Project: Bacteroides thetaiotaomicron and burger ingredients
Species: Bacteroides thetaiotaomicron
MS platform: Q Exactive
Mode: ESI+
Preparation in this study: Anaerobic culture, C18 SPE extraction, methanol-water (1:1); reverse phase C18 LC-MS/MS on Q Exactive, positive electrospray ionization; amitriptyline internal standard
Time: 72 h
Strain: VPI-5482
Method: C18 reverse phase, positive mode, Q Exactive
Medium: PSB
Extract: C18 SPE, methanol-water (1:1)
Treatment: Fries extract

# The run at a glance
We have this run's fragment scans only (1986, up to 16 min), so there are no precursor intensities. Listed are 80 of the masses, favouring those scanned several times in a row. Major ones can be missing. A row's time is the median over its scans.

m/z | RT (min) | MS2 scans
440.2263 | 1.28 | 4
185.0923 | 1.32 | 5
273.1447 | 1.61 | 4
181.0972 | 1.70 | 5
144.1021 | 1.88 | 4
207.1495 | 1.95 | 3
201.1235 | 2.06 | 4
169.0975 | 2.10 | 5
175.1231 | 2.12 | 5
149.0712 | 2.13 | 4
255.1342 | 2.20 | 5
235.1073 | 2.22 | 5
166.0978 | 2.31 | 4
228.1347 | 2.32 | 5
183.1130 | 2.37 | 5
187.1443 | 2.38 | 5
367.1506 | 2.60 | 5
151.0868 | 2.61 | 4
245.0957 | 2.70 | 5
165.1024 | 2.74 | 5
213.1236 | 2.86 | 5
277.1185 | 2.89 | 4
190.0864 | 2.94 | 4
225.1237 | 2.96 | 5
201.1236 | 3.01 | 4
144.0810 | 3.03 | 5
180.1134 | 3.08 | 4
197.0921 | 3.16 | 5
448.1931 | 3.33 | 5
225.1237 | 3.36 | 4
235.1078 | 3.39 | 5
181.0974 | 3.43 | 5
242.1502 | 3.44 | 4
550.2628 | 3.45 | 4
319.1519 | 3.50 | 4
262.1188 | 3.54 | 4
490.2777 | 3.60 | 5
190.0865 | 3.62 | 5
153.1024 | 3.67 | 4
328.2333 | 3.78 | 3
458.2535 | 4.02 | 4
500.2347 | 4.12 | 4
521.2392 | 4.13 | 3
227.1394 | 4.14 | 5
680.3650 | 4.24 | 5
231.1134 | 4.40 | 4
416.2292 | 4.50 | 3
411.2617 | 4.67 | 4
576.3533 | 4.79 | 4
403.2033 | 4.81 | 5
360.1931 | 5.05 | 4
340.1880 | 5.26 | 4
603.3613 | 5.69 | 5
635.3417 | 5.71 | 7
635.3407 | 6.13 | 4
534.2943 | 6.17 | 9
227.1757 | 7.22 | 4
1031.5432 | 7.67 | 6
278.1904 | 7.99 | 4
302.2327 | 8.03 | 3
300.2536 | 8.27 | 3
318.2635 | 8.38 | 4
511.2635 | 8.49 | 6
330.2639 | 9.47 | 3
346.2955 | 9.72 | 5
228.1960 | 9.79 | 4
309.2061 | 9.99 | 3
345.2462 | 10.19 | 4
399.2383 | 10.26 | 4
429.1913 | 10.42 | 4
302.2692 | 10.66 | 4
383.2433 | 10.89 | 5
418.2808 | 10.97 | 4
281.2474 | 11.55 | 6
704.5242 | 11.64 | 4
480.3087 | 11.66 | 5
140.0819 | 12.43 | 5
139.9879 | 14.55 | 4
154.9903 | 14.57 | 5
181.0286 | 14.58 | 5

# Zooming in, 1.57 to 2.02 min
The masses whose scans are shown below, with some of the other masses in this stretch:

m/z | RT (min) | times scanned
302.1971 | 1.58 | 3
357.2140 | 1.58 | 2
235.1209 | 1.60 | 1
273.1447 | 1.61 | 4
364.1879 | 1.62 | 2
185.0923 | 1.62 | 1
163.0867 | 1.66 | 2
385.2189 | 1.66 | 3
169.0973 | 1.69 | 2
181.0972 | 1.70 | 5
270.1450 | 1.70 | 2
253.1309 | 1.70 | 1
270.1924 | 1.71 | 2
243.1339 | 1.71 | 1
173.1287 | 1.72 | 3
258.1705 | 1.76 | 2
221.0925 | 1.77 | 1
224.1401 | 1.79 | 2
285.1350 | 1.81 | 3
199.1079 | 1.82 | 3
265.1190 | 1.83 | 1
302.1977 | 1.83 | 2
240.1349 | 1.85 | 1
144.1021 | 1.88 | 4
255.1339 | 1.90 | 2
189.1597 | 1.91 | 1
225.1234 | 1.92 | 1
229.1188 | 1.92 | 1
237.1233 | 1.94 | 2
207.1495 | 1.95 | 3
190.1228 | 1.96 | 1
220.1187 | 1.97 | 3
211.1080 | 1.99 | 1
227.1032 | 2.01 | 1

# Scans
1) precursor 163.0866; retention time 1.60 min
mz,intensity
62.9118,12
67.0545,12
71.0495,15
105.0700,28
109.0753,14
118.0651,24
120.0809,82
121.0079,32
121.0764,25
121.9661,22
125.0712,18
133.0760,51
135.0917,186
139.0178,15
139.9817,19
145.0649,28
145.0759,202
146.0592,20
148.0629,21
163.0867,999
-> Ion formula C9H11N2O+; adduct and structure open. Possibly formed in the source.
Fragment ions: 67.0545 = C5H7+ (C4H4N2O lost) | 71.0495 = C4H7O+ (C5H4N2 lost) | 105.0700 = C8H9+ (CH2N2O lost) | 109.0753 = C6H9N2+ (C3H2O lost) | 118.0651 = C8H8N+ (CH3NO lost) | 120.0809 = C8H10N+ (HNCO lost) | 121.0764 = C7H9N2+ (C2H2O lost) | 125.0712 = C6H9N2O+ (C3H2 lost) | 133.0760 = C8H9N2+ (CH2O lost) | 135.0917 = C8H11N2+ (CO lost) | 145.0759 = C9H9N2+ (H2O lost) | 146.0592 = C9H8NO+ (NH3 lost) | 148.0629 = C8H8N2O+• | 163.0867 = precursor

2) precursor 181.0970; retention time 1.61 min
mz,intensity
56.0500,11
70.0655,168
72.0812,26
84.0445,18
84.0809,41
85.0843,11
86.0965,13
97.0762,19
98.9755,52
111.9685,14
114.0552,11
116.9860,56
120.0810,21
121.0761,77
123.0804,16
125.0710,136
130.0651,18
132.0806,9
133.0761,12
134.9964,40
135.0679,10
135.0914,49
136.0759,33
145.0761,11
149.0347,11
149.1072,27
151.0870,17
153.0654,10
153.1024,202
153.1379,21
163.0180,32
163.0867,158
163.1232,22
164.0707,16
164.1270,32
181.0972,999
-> Ion formula C9H13N2O2+; adduct and structure open.
Fragment ions: 56.0500 = C3H6N+ | 70.0655 = C4H8N+ | 72.0812 = C4H10N+ | 84.0445 = C4H6NO+ (C5H7NO lost) | 84.0809 = C5H10N+ (C4H3NO2 lost) | 97.0762 = C5H9N2+ (C4H4O2 lost) | 114.0552 = C5H8NO2+ (C4H5N lost) | 120.0810 = C8H10N+ (CH3NO2 lost) | 121.0761 = C7H9N2+ (C2H4O2 lost) | 125.0710 = C6H9N2O+ (C3H4O lost) | 133.0761 = C8H9N2+ (CH4O2 lost) | 135.0914 = C8H11N2+ (CH2O2 lost) | 136.0759 = C8H10NO+ (CH3NO lost) | 145.0761 = C9H9N2+ (2 H2O lost) | 151.0870 = C8H11N2O+ (CH2O lost) | 153.0654 = C7H9N2O2+ (C2H4 lost) | 153.1024 = C8H13N2O+ (CO lost) | 163.0867 = C9H11N2O+ (H2O lost) | 164.0707 = C9H10NO2+ (NH3 lost) | 181.0972 = precursor

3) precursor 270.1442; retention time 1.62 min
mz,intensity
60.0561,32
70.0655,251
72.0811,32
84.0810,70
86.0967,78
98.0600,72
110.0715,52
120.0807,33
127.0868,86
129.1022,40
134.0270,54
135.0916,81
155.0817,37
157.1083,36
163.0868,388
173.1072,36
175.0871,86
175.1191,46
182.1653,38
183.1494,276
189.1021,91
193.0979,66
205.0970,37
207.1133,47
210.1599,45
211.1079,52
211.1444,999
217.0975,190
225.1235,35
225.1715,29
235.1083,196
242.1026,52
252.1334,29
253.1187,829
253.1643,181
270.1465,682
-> Best ion formula, uncertain: C12H20N3O4+.
Fragment ions: 70.0655 = C4H8N+ | 84.0810 = C5H10N+ | 86.0967 = C5H12N+ | 98.0600 = C5H8NO+ | 110.0715 = C5H8N3+ | 127.0868 = C6H11N2O+ | 129.1022 = C6H13N2O+ | 135.0916 = C8H11N2+ | 163.0868 = C9H11N2O+ | 175.0871 = C10H11N2O+ | 183.1494 = C10H19N2O+ (C2HNO3 lost) | 189.1021 = C11H13N2O+ | 193.0979 = C10H13N2O2+ (C2H7NO2 lost) | 207.1133 = C11H15N2O2+ (CH5NO2 lost) | 211.1079 = C10H15N2O3+ (C2H5NO lost) | 211.1444 = C11H19N2O2+ (CHNO2 lost) | 217.0975 = C12H13N2O2+ (2 H2O + NH3 lost) | 235.1083 = C12H15N2O3+ (H2O + NH3 lost) | 253.1187 = C12H17N2O4+ (NH3 lost) | 270.1465 = precursor

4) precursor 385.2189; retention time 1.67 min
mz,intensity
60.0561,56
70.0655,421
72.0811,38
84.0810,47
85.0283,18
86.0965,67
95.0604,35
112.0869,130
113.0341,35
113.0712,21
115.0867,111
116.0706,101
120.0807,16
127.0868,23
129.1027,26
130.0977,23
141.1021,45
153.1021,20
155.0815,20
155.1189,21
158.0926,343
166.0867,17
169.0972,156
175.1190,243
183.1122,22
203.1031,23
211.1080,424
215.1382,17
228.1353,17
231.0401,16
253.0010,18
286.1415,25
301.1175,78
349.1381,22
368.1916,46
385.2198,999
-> Best ion formula, uncertain: C16H29N6O5+.
Fragment ions: 70.0655 = C4H8N+ | 72.0811 = C4H10N+ | 84.0810 = C5H10N+ | 85.0283 = C4H5O2+ | 86.0965 = C5H12N+ | 95.0604 = C5H7N2+ | 112.0869 = C5H10N3+ | 113.0341 = C4H5N2O2+ | 113.0712 = C5H9N2O+ | 115.0867 = C5H11N2O+ | 116.0706 = C5H10NO2+ | 127.0868 = C6H11N2O+ | 129.1027 = C6H13N2O+ | 130.0977 = C5H12N3O+ | 141.1021 = C7H13N2O+ | 153.1021 = C8H13N2O+ | 155.0815 = C7H11N2O2+ | 155.1189 = C8H15N2O+ | 158.0926 = C6H12N3O2+ | 169.0972 = C8H13N2O2+ | 175.1190 = C6H15N4O2+ | 183.1122 = C9H15N2O2+ | 203.1031 = C8H15N2O4+ | 211.1080 = C10H15N2O3+ | 228.1353 = C10H18N3O3+ | 368.1916 = C16H26N5O5+ (NH3 lost) | 385.2198 = precursor

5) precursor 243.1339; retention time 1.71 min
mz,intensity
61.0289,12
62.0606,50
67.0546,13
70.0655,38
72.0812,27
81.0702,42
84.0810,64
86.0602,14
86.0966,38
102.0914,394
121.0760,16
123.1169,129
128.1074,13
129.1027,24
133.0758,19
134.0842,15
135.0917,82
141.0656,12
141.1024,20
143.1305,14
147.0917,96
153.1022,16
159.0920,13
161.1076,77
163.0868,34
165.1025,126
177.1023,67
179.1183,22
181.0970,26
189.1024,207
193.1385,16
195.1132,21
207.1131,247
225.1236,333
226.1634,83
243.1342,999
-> Ion C11H19N2O4+, likely [M+H]+ of C11H18N2O4; structure open.
Fragment ions: 62.0606 = C2H8NO+ | 70.0655 = C4H8N+ | 72.0812 = C4H10N+ | 81.0702 = C6H9+ | 84.0810 = C5H10N+ | 86.0966 = C5H12N+ | 102.0914 = C5H12NO+ | 123.1169 = C9H15+ | 129.1027 = C6H13N2O+ | 133.0758 = C8H9N2+ | 135.0917 = C8H11N2+ | 141.1024 = C7H13N2O+ | 147.0917 = C9H11N2+ | 153.1022 = C8H13N2O+ (C3H6O3 lost) | 161.1076 = C10H13N2+ | 163.0868 = C9H11N2O+ | 165.1025 = C9H13N2O+ (C2H6O3 lost) | 177.1023 = C10H13N2O+ | 179.1183 = C10H15N2O+ (CH2O2 + H2O lost) | 181.0970 = C9H13N2O2+ (C2H6O2 lost) | 189.1024 = C11H13N2O+ (3 H2O lost) | 195.1132 = C10H15N2O2+ (CH4O2 lost) | 207.1131 = C11H15N2O2+ (2 H2O lost) | 225.1236 = C11H17N2O3+ (H2O lost) | 243.1342 = precursor

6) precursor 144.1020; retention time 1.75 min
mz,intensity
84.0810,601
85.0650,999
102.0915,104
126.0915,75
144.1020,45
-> Ion formula C7H14NO2+; adduct and structure open.
Fragment ions: 84.0810 = C5H10N+ (C2H4O2 lost) | 85.0650 = C5H9O+ (C2H5NO lost) | 102.0915 = C5H12NO+ (C2H2O lost) | 126.0915 = C7H12NO+ (H2O lost) | 144.1020 = precursor

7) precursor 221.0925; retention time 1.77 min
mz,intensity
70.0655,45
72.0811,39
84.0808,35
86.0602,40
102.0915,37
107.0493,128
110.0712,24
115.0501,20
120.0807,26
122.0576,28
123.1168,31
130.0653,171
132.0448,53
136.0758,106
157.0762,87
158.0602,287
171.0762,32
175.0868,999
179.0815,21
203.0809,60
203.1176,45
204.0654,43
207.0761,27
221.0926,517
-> Ion C11H13N2O3+, likely [M+H]+ of C11H12N2O3; structure open.
Candidates for C11H12N2O3 [M+H]+, with the chance of each: 56% Oxindolylalanine, NC(CC1C(=O)Nc2ccccc21)C(=O)O | 4% O=C(O)C1CC2c3ccccc3NOC2N1 | 4% 2-(3-amino-2-oxo-3,4-dihydro-1H-quinolin-4-yl)acetic acid, NC1C(=O)Nc2ccccc2C1CC(=O)O | 3% O=C(O)C1CC2(O)c3ccccc3NC2N1 | 33% not listed
Fragment ions: 70.0655 = C4H8N+ | 86.0602 = C4H8NO+ | 107.0493 = C7H7O+ | 130.0653 = C9H8N+ (C2H5NO3 lost) | 132.0448 = C8H6NO+ (C3H7NO2 lost) | 136.0758 = C8H10NO+ (C3H3NO2 lost) | 157.0762 = C10H9N2+ (CH2O2 + H2O lost) | 158.0602 = C10H8NO+ (CH5NO2 lost) | 175.0868 = C10H11N2O+ (CH2O2 lost) | 203.0809 = C11H11N2O2+ (H2O lost) | 204.0654 = C11H10NO3+ (NH3 lost) | 221.0926 = precursor

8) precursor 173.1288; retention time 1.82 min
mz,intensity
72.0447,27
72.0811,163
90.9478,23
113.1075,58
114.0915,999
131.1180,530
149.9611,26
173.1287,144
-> Level 2: N-(4-acetamidobutyl)acetamide | C8H16N2O2 | [M+H]+ | CC(=O)NCCCCNC(C)=O.
Fragment ions: 72.0447 = C3H6NO+ | 72.0811 = C4H10N+ | 113.1075 = C6H13N2+ (C2H4O2 lost) | 114.0915 = C6H12NO+ (C2H5NO lost) | 131.1180 = C6H15N2O+ (C2H2O lost) | 173.1287 = precursor

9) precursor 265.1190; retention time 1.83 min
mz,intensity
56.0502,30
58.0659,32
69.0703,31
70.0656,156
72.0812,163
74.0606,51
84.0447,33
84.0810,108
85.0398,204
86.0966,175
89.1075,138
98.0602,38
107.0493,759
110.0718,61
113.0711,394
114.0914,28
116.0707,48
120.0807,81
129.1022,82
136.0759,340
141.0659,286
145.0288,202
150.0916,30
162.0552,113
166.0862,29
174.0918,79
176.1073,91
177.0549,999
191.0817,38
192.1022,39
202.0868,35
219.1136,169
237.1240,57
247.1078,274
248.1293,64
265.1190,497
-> Tentatively CC(O)C1NC(=O)C(Cc2ccc(O)cc2)NC1=O or a related isomer (C13H16N2O4, [M+H]+). Likely class: Carboxylic acids and derivatives.
Fragment ions: 70.0656 = C4H8N+ | 72.0812 = C4H10N+ | 74.0606 = C3H8NO+ | 84.0810 = C5H10N+ | 85.0398 = C3H5N2O+ | 86.0966 = C5H12N+ | 107.0493 = C7H7O+ | 113.0711 = C5H9N2O+ | 116.0707 = C5H10NO2+ | 120.0807 = C8H10N+ | 129.1022 = C6H13N2O+ | 136.0759 = C8H10NO+ | 141.0659 = C6H9N2O2+ | 145.0288 = C9H5O2+ | 162.0552 = C9H8NO2+ | 174.0918 = C11H12NO+ (C2H5NO3 lost) | 176.1073 = C11H14NO+ (C2H3NO3 lost) | 177.0549 = C10H9O3+ (C3H8N2O lost) | 219.1136 = C12H15N2O2+ (CH2O2 lost) | 237.1240 = C12H17N2O3+ (CO lost) | 247.1078 = C13H15N2O3+ (H2O lost) | 265.1190 = precursor

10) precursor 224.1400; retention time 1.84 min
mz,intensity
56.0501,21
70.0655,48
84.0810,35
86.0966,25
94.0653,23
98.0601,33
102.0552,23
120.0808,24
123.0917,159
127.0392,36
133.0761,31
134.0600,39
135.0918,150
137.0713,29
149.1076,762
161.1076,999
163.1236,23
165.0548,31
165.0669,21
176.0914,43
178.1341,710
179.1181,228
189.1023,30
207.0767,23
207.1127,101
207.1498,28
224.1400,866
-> Ion C11H18N3O2+, likely [M+H]+ of C11H17N3O2; structure open. Likely class: Carboxylic acids and derivatives.
Fragment ions: 70.0655 = C4H8N+ | 123.0917 = C7H11N2+ | 135.0918 = C8H11N2+ (C3H7NO2 lost) | 149.1076 = C9H13N2+ (C2H5NO2 lost) | 161.1076 = C10H13N2+ (CH5NO2 lost) | 178.1341 = C10H16N3+ (CH2O2 lost) | 179.1181 = C10H15N2O+ (CH3NO lost) | 207.1127 = C11H15N2O2+ (NH3 lost) | 224.1400 = precursor

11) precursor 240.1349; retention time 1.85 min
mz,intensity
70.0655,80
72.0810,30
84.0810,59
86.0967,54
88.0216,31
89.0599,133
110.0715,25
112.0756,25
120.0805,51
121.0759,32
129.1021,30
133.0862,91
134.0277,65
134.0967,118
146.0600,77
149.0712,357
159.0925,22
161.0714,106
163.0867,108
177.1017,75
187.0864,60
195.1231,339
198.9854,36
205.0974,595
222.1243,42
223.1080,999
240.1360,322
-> Best ion formula, uncertain: C11H18N3O3+.
Fragment ions: 70.0655 = C4H8N+ | 84.0810 = C5H10N+ | 86.0967 = C5H12N+ | 120.0805 = C8H10N+ | 134.0967 = C9H12N+ | 146.0600 = C9H8NO+ | 149.0712 = C8H9N2O+ (C3H9NO2 lost) | 161.0714 = C9H9N2O+ | 163.0867 = C9H11N2O+ (C2H7NO2 lost) | 177.1017 = C10H13N2O+ (CH5NO2 lost) | 187.0864 = C11H11N2O+ (2 H2O + NH3 lost) | 205.0974 = C11H13N2O2+ (H2O + NH3 lost) | 222.1243 = C11H16N3O2+ (H2O lost) | 223.1080 = C11H15N2O3+ (NH3 lost) | 240.1360 = precursor

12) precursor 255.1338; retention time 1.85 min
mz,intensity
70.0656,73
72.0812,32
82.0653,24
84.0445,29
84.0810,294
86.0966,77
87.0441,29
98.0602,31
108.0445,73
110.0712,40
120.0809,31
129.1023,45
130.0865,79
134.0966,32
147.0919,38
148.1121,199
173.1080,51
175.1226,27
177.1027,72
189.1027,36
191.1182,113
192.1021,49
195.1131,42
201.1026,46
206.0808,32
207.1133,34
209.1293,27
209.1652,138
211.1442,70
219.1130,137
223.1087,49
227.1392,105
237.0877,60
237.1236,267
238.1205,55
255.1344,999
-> Best ion formula, uncertain: C12H19N2O4+.
Fragment ions: 70.0656 = C4H8N+ | 72.0812 = C4H10N+ | 82.0653 = C5H8N+ | 84.0445 = C4H6NO+ | 84.0810 = C5H10N+ | 86.0966 = C5H12N+ | 87.0441 = C4H7O2+ | 98.0602 = C5H8NO+ | 108.0445 = C6H6NO+ | 120.0809 = C8H10N+ | 129.1023 = C6H13N2O+ | 130.0865 = C6H12NO2+ | 134.0966 = C9H12N+ | 147.0919 = C9H11N2+ | 148.1121 = C10H14N+ | 173.1080 = C11H13N2+ | 175.1226 = C11H15N2+ (CH4O4 lost) | 177.1027 = C10H13N2O+ (C2H6O3 lost) | 189.1027 = C11H13N2O+ | 191.1182 = C11H15N2O+ (CH2O2 + H2O lost) | 192.1021 = C11H14NO2+ (CH5NO2 lost) | 195.1131 = C10H15N2O2+ (C2H4O2 lost) | 201.1026 = C12H13N2O+ (3 H2O lost) | 206.0808 = C11H12NO3+ | 207.1133 = C11H15N2O2+ (CH4O2 lost) | 209.1293 = C11H17N2O2+ (CH2O2 lost) | 211.1442 = C11H19N2O2+ (CO2 lost) | 219.1130 = C12H15N2O2+ (2 H2O lost) | 223.1087 = C11H15N2O3+ (CH4O lost) | 227.1392 = C11H19N2O3+ (CO lost) | 237.1236 = C12H17N2O3+ (H2O lost) | 255.1344 = precursor

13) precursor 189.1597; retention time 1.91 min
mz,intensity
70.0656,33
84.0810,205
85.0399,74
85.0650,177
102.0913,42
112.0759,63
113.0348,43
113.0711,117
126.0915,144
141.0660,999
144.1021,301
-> Best ion formula, uncertain: C9H21N2O2+. This spectrum alone may not be enough to confirm it. Much of the strong signal is not assigned to this ion.

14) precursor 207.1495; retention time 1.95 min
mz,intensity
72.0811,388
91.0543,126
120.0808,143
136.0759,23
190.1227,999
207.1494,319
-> Ion C12H19N2O+, likely [M+H]+ of C12H18N2O; structure open.
Candidates for C12H18N2O [M+H]+, with the chance of each: 22% N-(4-aminobutyl)-2-phenylacetamide, NCCCCNC(=O)Cc1ccccc1 (in silico) | 78% not listed
Fragment ions: 72.0811 = C4H10N+ | 91.0543 = C7H7+ | 120.0808 = C8H10N+ (C4H9NO lost) | 190.1227 = C12H16NO+ (NH3 lost) | 207.1494 = precursor

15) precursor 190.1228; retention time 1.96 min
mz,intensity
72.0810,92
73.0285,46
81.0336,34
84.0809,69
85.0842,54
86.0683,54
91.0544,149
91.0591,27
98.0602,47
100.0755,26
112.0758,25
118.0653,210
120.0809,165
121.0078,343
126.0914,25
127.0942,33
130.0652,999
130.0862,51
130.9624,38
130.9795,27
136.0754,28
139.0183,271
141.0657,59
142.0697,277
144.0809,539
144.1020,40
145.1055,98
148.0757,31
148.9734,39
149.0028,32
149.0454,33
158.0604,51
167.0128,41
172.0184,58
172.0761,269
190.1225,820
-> Comes out with scan 14, and the two masses fit one molecule, C12H18N2O, as [M+H]+ there and [M+H-NH3]+ here. That would make the ion C12H16NO+.
Candidates for C12H15NO [M+H]+, with the chance of each: 7% 3-(1H-indol-3-yl)butan-1-ol, CC(CCO)c1c[nH]c2ccccc12 | 7% 4-(Ethoxymethyl)-2-methyl-1H-indole, CCOCc1cccc2[nH]c(C)cc12 | 3% 4-(1H-indol-3-yl)butan-1-ol, OCCCCc1c[nH]c2ccccc12 | 83% not listed
Fragment ions: 72.0810 = C4H10N+ | 84.0809 = C5H10N+ | 91.0544 = C7H7+ (C5H9NO lost) | 98.0602 = C5H8NO+ (C7H8 lost) | 118.0653 = C8H8N+ (C4H8O lost) | 120.0809 = C8H10N+ (C4H6O lost) | 130.0652 = C9H8N+ (C3H8O lost) | 144.0809 = C10H10N+ (C2H6O lost) | 190.1225 = precursor

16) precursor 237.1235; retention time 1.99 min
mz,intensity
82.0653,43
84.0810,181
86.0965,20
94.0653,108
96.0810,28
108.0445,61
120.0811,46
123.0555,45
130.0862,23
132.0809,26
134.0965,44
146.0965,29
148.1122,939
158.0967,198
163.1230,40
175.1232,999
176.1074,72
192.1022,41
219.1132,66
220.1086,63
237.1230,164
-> Ion formula C12H17N2O3+; adduct and structure open.
Fragment ions: 82.0653 = C5H8N+ | 84.0810 = C5H10N+ | 94.0653 = C6H8N+ | 108.0445 = C6H6NO+ | 120.0811 = C8H10N+ | 123.0555 = C6H7N2O+ | 134.0965 = C9H12N+ | 148.1122 = C10H14N+ (C2H3NO3 lost) | 158.0967 = C11H12N+ (CH5NO3 lost) | 163.1230 = C10H15N2+ (C2H2O3 lost) | 175.1232 = C11H15N2+ (CH2O3 lost) | 176.1074 = C11H14NO+ (CH3NO2 lost) | 192.1022 = C11H14NO2+ (CH3NO lost) | 219.1132 = C12H15N2O2+ (H2O lost) | 237.1230 = precursor

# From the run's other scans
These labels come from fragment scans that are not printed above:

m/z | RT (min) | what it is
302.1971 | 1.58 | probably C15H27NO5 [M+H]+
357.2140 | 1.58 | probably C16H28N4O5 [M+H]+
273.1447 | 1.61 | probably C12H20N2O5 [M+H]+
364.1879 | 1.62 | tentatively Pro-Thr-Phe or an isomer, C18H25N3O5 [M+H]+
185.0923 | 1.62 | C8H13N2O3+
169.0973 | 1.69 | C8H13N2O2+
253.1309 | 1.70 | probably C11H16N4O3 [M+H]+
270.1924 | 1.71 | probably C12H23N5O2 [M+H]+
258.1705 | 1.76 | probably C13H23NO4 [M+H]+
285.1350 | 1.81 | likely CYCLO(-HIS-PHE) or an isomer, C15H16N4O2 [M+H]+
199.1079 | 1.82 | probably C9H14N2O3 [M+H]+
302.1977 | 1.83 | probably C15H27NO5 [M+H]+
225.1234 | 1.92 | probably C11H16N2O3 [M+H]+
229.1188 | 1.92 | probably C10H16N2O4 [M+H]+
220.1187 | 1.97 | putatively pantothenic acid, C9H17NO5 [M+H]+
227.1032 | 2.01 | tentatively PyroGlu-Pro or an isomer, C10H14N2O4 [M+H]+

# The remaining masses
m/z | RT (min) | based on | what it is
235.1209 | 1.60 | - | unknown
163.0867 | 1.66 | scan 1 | C9H11N2O+
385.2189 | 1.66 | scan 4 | tentatively C16H29N6O5+
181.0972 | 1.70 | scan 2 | C9H13N2O2+
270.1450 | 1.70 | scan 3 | tentatively C12H20N3O4+
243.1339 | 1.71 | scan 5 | probably C11H18N2O4 [M+H]+
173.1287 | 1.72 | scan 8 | putatively N-(4-acetamidobutyl)acetamide, C8H16N2O2 [M+H]+
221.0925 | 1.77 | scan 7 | probably C11H12N2O3 [M+H]+
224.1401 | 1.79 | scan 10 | probably C11H17N3O2 [M+H]+
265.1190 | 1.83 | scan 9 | tentatively CC(O)C1NC(=O)C(Cc2ccc(O)cc2)NC1=O or an isomer, C13H16N2O4 [M+H]+
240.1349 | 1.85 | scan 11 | tentatively C11H18N3O3+
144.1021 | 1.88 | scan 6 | C7H14NO2+
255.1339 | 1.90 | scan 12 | tentatively C12H19N2O4+
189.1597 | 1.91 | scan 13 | tentatively C9H21N2O2+ (the spectrum may be mixed)
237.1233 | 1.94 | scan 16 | C12H17N2O3+
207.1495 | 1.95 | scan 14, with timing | probably [M+NH4]+ of the molecule that gives 190.1228 (C12H15NO)
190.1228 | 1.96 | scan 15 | probably C12H15NO [M+H]+
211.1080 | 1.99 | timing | probably [M+H-H2O]+ of the molecule that gives 229.1188 (C10H16N2O4)

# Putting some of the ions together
- At 1.92 min, 2 masses probably come from one molecule, C10H16N2O4: 229.1188 [M+H]+ and 211.1080 [M+H-H2O]+.
- At 1.96 min, 2 masses probably come from one molecule, C12H15NO: 190.1228 [M+H]+ and 207.1495 [M+NH4]+.